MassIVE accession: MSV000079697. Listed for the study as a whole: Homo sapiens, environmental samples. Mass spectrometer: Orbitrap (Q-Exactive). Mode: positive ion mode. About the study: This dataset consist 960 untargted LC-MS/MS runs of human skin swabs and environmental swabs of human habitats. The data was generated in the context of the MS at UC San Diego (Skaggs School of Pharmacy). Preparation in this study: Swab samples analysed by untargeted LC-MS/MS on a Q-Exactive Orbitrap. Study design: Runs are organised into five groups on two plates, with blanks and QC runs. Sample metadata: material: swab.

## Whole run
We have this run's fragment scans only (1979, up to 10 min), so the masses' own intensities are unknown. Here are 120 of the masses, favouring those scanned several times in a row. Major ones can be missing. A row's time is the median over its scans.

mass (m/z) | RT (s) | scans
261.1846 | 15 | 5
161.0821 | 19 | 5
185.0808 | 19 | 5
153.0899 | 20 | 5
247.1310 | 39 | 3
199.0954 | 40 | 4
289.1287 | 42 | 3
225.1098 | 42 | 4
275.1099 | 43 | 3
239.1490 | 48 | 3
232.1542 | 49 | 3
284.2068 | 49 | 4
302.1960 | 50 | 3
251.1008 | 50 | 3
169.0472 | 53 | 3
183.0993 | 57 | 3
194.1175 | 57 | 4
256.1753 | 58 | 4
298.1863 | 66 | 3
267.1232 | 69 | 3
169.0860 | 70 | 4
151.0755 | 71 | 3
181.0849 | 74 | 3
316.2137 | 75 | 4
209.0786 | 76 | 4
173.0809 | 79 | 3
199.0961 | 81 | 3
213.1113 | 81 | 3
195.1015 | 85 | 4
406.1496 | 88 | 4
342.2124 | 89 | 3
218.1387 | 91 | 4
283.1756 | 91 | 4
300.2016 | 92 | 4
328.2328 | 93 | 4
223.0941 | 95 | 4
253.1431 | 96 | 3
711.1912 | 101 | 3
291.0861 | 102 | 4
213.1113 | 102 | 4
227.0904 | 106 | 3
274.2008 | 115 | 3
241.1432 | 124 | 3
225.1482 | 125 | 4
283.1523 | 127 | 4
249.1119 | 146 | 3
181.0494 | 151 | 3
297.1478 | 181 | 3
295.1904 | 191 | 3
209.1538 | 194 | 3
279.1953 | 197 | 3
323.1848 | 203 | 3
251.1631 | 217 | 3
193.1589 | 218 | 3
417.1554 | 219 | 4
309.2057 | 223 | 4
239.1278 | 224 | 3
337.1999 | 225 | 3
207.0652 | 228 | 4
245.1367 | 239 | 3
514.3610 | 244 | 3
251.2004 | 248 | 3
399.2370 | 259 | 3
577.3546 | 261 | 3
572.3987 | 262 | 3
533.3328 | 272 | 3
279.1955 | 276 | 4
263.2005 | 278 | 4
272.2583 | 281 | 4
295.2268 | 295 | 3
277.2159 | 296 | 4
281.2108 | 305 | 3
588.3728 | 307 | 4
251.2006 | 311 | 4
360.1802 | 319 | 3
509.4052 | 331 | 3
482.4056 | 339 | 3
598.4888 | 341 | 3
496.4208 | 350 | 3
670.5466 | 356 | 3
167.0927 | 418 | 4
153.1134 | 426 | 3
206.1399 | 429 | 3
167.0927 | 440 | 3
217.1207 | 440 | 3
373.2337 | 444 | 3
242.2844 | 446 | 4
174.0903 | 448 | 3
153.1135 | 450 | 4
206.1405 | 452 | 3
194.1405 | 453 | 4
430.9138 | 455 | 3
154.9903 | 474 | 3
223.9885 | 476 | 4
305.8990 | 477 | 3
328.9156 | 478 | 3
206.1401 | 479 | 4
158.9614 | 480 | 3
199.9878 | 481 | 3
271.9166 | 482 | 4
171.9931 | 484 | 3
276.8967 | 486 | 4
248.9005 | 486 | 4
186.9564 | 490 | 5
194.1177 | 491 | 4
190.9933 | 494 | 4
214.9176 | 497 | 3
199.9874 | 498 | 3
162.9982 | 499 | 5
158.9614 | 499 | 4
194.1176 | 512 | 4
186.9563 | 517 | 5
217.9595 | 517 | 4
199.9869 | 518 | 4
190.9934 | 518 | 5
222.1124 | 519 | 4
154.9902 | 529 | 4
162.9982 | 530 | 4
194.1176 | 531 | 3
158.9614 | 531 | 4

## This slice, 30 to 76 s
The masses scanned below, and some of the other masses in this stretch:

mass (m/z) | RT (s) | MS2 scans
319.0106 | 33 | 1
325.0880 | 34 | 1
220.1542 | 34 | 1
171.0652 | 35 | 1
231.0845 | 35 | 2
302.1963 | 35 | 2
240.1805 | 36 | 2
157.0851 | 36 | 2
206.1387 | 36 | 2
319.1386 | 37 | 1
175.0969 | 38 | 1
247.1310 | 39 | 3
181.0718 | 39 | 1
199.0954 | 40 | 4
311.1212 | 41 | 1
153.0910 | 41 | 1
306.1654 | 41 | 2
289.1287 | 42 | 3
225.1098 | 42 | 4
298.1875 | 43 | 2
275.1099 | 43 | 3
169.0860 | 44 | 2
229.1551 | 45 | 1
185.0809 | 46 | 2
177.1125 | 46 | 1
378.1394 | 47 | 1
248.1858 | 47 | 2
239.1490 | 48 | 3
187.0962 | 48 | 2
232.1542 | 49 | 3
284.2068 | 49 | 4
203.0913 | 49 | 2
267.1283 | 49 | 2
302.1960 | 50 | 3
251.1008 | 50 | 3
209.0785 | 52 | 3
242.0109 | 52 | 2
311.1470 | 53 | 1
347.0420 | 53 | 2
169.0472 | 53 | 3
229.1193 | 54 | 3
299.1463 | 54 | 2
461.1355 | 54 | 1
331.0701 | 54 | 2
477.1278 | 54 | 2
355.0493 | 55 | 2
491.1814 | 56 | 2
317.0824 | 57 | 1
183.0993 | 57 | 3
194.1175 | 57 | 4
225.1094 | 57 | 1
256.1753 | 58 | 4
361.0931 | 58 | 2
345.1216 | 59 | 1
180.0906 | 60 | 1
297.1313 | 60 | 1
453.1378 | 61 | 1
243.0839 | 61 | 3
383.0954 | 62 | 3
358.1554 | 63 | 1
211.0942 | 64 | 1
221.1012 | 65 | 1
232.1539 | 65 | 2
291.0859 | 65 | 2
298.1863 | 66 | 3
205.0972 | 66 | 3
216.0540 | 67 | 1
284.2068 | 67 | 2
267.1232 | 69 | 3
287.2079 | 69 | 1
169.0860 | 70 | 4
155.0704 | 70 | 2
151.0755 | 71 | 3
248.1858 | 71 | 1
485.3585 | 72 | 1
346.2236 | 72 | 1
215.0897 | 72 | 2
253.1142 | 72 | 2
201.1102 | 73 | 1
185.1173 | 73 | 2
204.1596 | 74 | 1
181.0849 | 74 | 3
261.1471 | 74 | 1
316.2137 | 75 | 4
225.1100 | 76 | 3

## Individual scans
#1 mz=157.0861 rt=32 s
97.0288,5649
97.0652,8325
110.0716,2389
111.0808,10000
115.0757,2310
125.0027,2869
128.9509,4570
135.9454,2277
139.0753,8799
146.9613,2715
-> The ion is C8H13O3+. Estimated probability 0.99.
Assigned peaks:
- 97.0288 C5H5O2+ (C3H8O lost)
- 97.0652 C6H9O+ (C2H4O2 lost)
- 111.0808 C7H11O+ (CH2O2 lost)
- 115.0757 C6H11O2+ (C2H2O lost)
- 139.0753 C8H11O2+ (H2O lost)

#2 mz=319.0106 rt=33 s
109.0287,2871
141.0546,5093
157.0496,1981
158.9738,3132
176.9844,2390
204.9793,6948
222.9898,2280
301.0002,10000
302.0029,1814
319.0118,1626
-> Neutral losses: H2O to 301.0002. Small ions: 141.0546 C7H9O3+, 109.0287 C6H5O2+.

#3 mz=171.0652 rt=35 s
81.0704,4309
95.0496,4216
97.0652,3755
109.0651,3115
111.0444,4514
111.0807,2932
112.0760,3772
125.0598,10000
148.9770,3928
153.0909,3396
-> The ion is C8H11O4+. Possibly formed in the source. Estimated probability 1.00.
Assigned peaks:
- 81.0704 C6H9+ (C2H2O4 lost)
- 95.0496 C6H7O+ (C2H4O3 lost)
- 97.0652 C6H9O+ (C2H2O3 lost)
- 109.0651 C7H9O+ (CH2O3 lost)
- 111.0444 C6H7O2+ (C2H4O2 lost)
- 125.0598 C7H9O2+ (CH2O2 lost)

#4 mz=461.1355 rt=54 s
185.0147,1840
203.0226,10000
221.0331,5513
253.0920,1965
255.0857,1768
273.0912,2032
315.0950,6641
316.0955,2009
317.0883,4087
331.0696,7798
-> Formula candidates: C20H26N2NaO7S+ 0.22.

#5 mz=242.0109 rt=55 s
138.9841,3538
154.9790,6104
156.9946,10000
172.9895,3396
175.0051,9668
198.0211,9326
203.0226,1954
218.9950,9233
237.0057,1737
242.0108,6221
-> Probably not a sample metabolite as such: iron adduct ion, FeC8H12NO4+. Estimated probability 0.91.

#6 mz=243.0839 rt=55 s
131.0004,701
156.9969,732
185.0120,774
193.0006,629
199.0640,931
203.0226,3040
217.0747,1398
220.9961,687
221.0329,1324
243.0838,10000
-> The ion is C9H16NaO6+. This ion alone may not settle the call.

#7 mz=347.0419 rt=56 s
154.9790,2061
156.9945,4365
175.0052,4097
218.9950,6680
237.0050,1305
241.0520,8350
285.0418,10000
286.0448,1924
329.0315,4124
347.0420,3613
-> Reads as metal adduct ion. Estimated probability 0.59.

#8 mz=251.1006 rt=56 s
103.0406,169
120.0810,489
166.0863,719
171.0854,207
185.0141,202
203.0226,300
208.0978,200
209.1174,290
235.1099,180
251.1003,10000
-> Ion formula probably C10H16N2NaO4+. This scan alone may not settle the call.

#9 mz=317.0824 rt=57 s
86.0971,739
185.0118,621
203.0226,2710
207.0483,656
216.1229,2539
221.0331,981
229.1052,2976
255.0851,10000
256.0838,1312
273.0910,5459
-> Small ions: 86.0971 C5H12N+.

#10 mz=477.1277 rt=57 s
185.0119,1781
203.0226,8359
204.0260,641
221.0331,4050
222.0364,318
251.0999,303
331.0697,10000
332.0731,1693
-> Reads as metal adduct ion. Estimated probability 0.73.

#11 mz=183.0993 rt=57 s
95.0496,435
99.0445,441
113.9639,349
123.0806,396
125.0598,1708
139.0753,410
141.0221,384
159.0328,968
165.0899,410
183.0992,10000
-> Neutral losses: H2O to 165.0899. Small ions: 125.0598 C7H9O2+.

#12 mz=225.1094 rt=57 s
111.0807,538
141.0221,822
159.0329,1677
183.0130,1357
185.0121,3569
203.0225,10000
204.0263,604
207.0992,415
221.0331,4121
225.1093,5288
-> Likely formula C10H18O4 ([M+Na]+, ion C10H18NaO4+). Some main peaks are unassigned, so the spectrum may be mixed.

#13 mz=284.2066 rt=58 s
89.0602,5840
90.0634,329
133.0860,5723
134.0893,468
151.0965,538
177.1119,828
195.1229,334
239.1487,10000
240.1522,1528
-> [M+NH4]+ of C12H26O6; best candidate, uncertain: 3,6,9,12,15-Pentaoxaheptadecan-1-ol, CCOCCOCCOCCOCCOCCO. Estimated probability 0.55.
Assigned peaks:
- 89.0602 C4H9O2+
- 133.0860 C6H13O3+
- 151.0965 C6H15O4+
- 239.1487 C10H23O6+ (C2H7N lost)
Structure candidates for C12H26O6 [M+NH4]+, most likely first:
- 0.55 3,6,9,12,15-Pentaoxaheptadecan-1-ol, CCOCCOCCOCCOCCOCCO
- 0.45 not listed

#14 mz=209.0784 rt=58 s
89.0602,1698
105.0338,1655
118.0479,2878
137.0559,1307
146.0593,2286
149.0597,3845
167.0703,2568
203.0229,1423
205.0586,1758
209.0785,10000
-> Small ions: 89.0602 C4H9O2+. Commonly read as 89.0602 (polyethylene glycol unit), though other structures fit.

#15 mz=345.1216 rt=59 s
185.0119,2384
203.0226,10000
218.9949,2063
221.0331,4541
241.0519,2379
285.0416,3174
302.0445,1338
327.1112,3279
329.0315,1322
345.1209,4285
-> Neutral losses: H2O to 327.1112.

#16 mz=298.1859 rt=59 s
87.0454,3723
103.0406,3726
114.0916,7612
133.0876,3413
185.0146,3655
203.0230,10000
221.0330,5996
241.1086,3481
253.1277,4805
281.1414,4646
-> The ion is C12H28NO7+. This scan alone may not settle the call.

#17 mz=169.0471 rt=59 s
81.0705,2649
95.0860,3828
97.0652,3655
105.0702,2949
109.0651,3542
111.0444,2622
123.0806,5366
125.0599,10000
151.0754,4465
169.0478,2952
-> Likely formula C6H10O4 ([M+Na]+, ion C6H10NaO4+).

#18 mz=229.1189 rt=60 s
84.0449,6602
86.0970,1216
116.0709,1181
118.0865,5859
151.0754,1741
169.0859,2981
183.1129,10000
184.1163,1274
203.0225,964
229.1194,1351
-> Level 3: C10H16N2O4 | [M+H]+ | Pyroglutamylvaline or isomer | C1(=O)CCC(C(=O)NC(C(=O)O)C(C)C)N1.
Assigned peaks:
- 84.0449 C4H6NO+
- 86.0970 C5H12N+
- 116.0709 C5H10NO2+
- 118.0865 C5H12NO2+
- 183.1129 C9H15N2O2+ (CH2O2 lost)
- 229.1194 C10H17N2O4+ precursor

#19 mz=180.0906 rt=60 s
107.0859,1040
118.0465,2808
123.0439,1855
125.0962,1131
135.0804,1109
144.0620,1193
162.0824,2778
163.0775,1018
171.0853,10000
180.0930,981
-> Small ions: 135.0804 C9H11O+, 123.0439 C7H7O2+, 107.0859 C8H11+.

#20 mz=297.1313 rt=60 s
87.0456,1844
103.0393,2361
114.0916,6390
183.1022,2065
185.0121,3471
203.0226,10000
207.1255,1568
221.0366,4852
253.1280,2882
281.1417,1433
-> Small ions: 114.0916 C6H12NO+, 103.0393 C4H7O3+.

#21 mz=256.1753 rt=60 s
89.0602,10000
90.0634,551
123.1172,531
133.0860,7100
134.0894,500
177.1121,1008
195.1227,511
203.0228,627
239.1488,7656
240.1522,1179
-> Likely pentaethylene glycol, OCCOCCOCCOCCOCCO (C10H22O6, [M+NH4]+). Estimated probability 0.88. Likely class: Organooxygen compounds.
Assigned peaks:
- 89.0602 C4H9O2+ (*CCOCCO)
- 123.1172 C9H15+
- 133.0860 C6H13O3+ (*CCOCCOCCO)
- 177.1121 C8H17O4+ (*CCOCCOCCOCCO)
- 195.1227 C8H19O5+ (*OCCOCCOCCOCCO)
- 239.1488 C10H23O6+ (NH3 lost)
Structure candidates for C10H22O6 [M+NH4]+, most likely first:
- 0.88 pentaethylene glycol, OCCOCCOCCOCCOCCO
- 0.12 not listed

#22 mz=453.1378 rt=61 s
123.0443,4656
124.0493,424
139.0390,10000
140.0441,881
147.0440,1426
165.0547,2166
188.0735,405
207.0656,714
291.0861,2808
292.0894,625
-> Tentatively Catechin 7-O-glucopyranoside, OCC1OC(Oc2cc(O)c3c(c2)OC(c2ccc(O)c(O)c2)C(O)C3)C(O)C(O)C1O or a related isomer (C21H24O11, [M+H]+). Estimated probability 0.50.
Assigned peaks:
- 123.0443 C7H7O2+
- 139.0390 C7H7O3+
- 147.0440 C9H7O2+
- 165.0547 C9H9O3+
- 207.0656 C11H11O4+
- 291.0861 C15H15O6+

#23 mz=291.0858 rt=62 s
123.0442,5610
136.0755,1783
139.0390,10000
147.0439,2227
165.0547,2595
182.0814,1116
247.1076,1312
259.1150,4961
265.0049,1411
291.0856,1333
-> Likely epicatechin, Oc1cc(O)c2c(c1)OC(c1ccc(O)c(O)c1)C(O)C2 (C15H14O6, [M+H]+). Estimated probability 0.79.
Assigned peaks:
- 123.0442 C7H7O2+
- 139.0390 C7H7O3+
- 147.0439 C9H7O2+
- 165.0547 C9H9O3+
- 291.0856 C15H15O6+ precursor
Structure candidates for C15H14O6 [M+H]+, most likely first:
- 0.79 epicatechin, Oc1cc(O)c2c(c1)OC(c1ccc(O)c(O)c1)C(O)C2
- 0.03 Oc1cc(O)c(CC2OC2c2ccc(O)c(O)c2)c(O)c1
- 0.18 not listed

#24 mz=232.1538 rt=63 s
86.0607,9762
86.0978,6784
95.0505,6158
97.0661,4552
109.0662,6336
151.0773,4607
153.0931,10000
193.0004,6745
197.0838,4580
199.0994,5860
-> Ion formula probably C11H22NO4+.

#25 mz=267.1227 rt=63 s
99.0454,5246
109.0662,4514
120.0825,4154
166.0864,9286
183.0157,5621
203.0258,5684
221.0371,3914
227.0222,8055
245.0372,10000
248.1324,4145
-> Unassigned.

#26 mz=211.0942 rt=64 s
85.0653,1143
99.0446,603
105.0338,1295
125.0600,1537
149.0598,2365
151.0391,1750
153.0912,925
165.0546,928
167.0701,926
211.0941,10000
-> Ion formula probably C9H16NaO4+. This spectrum alone may not be enough to confirm it.

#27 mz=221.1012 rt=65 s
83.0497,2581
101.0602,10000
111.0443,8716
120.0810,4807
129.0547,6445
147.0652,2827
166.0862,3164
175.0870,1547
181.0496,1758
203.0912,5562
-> Neutral losses: H2O to 203.0912. Formula candidates: C9H17O6+ 0.86. The first would be C9H16O6 as [M+H]+. Under C9H17O6+: fragments: 203.0912 C9H15O5+, 147.0652 C6H11O4+, 129.0547 C6H9O3+, 111.0443 C6H7O2+, 101.0602 C5H9O2+, 83.0497 C5H7O+.

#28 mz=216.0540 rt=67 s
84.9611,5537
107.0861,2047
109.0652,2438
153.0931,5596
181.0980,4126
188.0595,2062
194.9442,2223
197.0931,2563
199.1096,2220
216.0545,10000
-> Neutral losses: CO to 188.0595. Small ions: 109.0652 C7H9O+.

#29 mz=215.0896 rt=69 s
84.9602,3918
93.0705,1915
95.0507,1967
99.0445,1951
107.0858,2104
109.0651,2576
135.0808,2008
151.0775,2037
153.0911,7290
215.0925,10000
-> Unassigned.

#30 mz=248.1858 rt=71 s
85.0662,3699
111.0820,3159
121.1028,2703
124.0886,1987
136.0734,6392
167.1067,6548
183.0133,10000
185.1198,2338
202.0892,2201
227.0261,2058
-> Ion formula probably C12H26NO4+. Some main peaks are unassigned, so the spectrum may be mixed.

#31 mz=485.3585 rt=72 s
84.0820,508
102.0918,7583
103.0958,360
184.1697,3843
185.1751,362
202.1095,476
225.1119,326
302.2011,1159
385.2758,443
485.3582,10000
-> Tentatively CC1(C)CC(OC(=O)CCC(=O)OC2CC(C)(C)N(CCO)C(C)(C)C2)CC(C)(C)N1CCO or a related isomer (C26H48N2O6, [M+H]+). Estimated probability 0.52.
Assigned peaks:
- 102.0918 C5H12NO+
- 184.1697 C11H22NO+
- 225.1119 C12H17O4+
- 385.2758 C25H37O3+
- 485.3582 C26H49N2O6+ precursor
Structure candidates for C26H48N2O6 [M+H]+, most likely first:
- 0.39 CC1(C)CC(OC(=O)CCC(=O)OC2CC(C)(C)N(CCO)C(C)(C)C2)CC(C)(C)N1CCO
- 0.06 CCON1C(C)(C)CC(OC(=O)CCC(=O)OC2CC(C)(C)N(OCC)C(C)(C)C2)CC1(C)C
- 0.55 not listed

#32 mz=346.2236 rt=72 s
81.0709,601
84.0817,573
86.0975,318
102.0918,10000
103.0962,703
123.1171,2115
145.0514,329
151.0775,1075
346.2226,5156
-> Small ions: 123.1171 C9H15+, 102.0918 C5H12NO+.

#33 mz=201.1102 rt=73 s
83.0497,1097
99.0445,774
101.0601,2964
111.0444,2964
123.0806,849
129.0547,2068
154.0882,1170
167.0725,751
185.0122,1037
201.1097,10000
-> Possibly a dimer of the ion at 101.0601. Small ions: 129.0547 C6H9O3+.

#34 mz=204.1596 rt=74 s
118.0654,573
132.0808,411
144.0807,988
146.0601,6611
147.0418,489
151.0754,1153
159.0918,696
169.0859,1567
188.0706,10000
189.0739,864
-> Ion formula probably C10H22NO3+. This scan alone may not settle the call. Some main peaks are unassigned, so the spectrum may be mixed.

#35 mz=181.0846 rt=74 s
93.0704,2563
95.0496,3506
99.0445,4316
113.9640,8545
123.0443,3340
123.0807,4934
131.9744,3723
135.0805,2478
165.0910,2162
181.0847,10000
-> Neutral losses: CH2O2 to 135.0805. Small ions: 135.0805 C9H11O+, 123.0443 C7H7O2+, 99.0445 C5H7O2+, 95.0496 C6H7O+, 93.0704 C7H9+.

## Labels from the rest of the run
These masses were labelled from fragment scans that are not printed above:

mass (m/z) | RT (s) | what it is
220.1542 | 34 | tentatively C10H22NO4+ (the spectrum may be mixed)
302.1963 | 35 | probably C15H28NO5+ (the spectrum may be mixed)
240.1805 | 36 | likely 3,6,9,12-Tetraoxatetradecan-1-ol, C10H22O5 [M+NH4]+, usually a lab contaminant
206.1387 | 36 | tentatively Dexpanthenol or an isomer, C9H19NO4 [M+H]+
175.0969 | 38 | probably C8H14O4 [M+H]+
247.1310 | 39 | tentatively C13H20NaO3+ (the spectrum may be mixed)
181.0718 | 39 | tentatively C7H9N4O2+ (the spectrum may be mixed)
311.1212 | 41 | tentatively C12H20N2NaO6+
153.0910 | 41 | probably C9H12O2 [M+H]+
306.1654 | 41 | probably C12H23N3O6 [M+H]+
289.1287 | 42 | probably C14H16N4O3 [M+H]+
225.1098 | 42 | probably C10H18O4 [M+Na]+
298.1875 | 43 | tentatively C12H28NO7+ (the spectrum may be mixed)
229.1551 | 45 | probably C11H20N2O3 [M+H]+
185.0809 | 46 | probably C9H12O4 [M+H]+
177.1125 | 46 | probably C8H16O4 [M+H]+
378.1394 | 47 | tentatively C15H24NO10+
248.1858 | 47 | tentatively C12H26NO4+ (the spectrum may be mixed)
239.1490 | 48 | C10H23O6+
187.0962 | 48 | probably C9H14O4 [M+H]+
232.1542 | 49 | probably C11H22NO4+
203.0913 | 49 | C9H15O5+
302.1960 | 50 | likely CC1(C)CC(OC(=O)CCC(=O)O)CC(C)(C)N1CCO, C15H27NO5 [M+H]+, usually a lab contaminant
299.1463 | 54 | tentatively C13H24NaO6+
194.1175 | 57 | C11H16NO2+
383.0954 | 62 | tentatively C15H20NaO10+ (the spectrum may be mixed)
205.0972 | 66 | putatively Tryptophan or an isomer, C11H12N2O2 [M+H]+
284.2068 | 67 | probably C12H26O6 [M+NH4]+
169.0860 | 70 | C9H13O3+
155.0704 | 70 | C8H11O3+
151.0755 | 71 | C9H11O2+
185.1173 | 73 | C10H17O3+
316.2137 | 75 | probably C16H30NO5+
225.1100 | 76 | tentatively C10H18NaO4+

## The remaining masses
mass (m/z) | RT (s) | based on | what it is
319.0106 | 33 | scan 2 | no label
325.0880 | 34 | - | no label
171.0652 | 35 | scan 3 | C8H11O4+
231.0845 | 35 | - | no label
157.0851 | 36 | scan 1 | C8H13O3+
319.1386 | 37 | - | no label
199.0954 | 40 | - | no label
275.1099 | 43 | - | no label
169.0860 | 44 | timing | probably [M+H-H2O]+ of the molecule that gives 187.0962 (C9H14O4)
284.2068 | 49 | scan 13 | tentatively 3,6,9,12,15-Pentaoxaheptadecan-1-ol, C12H26O6 [M+NH4]+, usually a lab contaminant
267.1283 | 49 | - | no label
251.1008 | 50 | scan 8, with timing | probably [M+Na]+ of the molecule that gives 229.1193 (tentatively Pyroglutamylvaline or an isomer)
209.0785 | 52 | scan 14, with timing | probably [M+Na]+ of the molecule that gives 187.0962 (C9H14O4)
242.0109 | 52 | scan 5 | probably an iron adduct ion
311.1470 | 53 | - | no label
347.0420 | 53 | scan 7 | probably a metal adduct ion
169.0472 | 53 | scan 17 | probably C6H10O4 [M+Na]+
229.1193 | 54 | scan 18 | tentatively Pyroglutamylvaline or an isomer, C10H16N2O4 [M+H]+
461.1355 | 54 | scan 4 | no label
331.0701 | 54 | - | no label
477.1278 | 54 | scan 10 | probably a metal adduct ion
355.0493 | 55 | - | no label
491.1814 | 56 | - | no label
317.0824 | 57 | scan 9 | no label
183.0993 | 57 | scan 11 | no label
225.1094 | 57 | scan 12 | probably C10H18O4 [M+Na]+ (the spectrum may be mixed)
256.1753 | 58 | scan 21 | likely pentaethylene glycol, C10H22O6 [M+NH4]+, usually a lab contaminant
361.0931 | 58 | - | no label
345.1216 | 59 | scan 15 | no label
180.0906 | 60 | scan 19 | no label
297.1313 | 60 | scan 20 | no label
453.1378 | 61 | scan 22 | tentatively Catechin 7-O-glucopyranoside or an isomer, C21H24O11 [M+H]+
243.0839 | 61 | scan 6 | probably C9H16NaO6+
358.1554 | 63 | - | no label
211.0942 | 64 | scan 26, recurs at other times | tentatively C9H16NaO4+ (perhaps background, or a peak's tail)
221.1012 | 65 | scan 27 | no label
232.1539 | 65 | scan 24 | tentatively C11H22NO4+
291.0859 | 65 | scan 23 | likely epicatechin, C15H14O6 [M+H]+
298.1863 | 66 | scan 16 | probably C12H28NO7+
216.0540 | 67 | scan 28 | no label
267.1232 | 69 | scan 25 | no label
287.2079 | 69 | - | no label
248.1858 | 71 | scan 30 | tentatively C12H26NO4+ (the spectrum may be mixed)
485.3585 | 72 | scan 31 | tentatively CC1(C)CC(OC(=O)CCC(=O)OC2CC(C)(C)N(CCO)C(C)(C)C2)CC(C)(C)N1CCO or an isomer, C26H48N2O6 [M+H]+, usually a lab contaminant
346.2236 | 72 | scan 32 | no label
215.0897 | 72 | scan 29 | no label
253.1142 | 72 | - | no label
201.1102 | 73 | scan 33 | no label
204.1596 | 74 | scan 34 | tentatively C10H22NO3+ (the spectrum may be mixed)
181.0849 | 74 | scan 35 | no label
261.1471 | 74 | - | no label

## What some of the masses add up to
- At 48 s, 3 masses probably come from one molecule, C9H14O4: 187.0962 [M+H]+, 209.0785 [M+Na]+ and 169.0860 [M+H-H2O]+.
- At 54 s, 2 masses probably come from one molecule, tentatively Pyroglutamylvaline or an isomer (C10H16N2O4): 229.1193 [M+H]+ and 251.1008 [M+Na]+.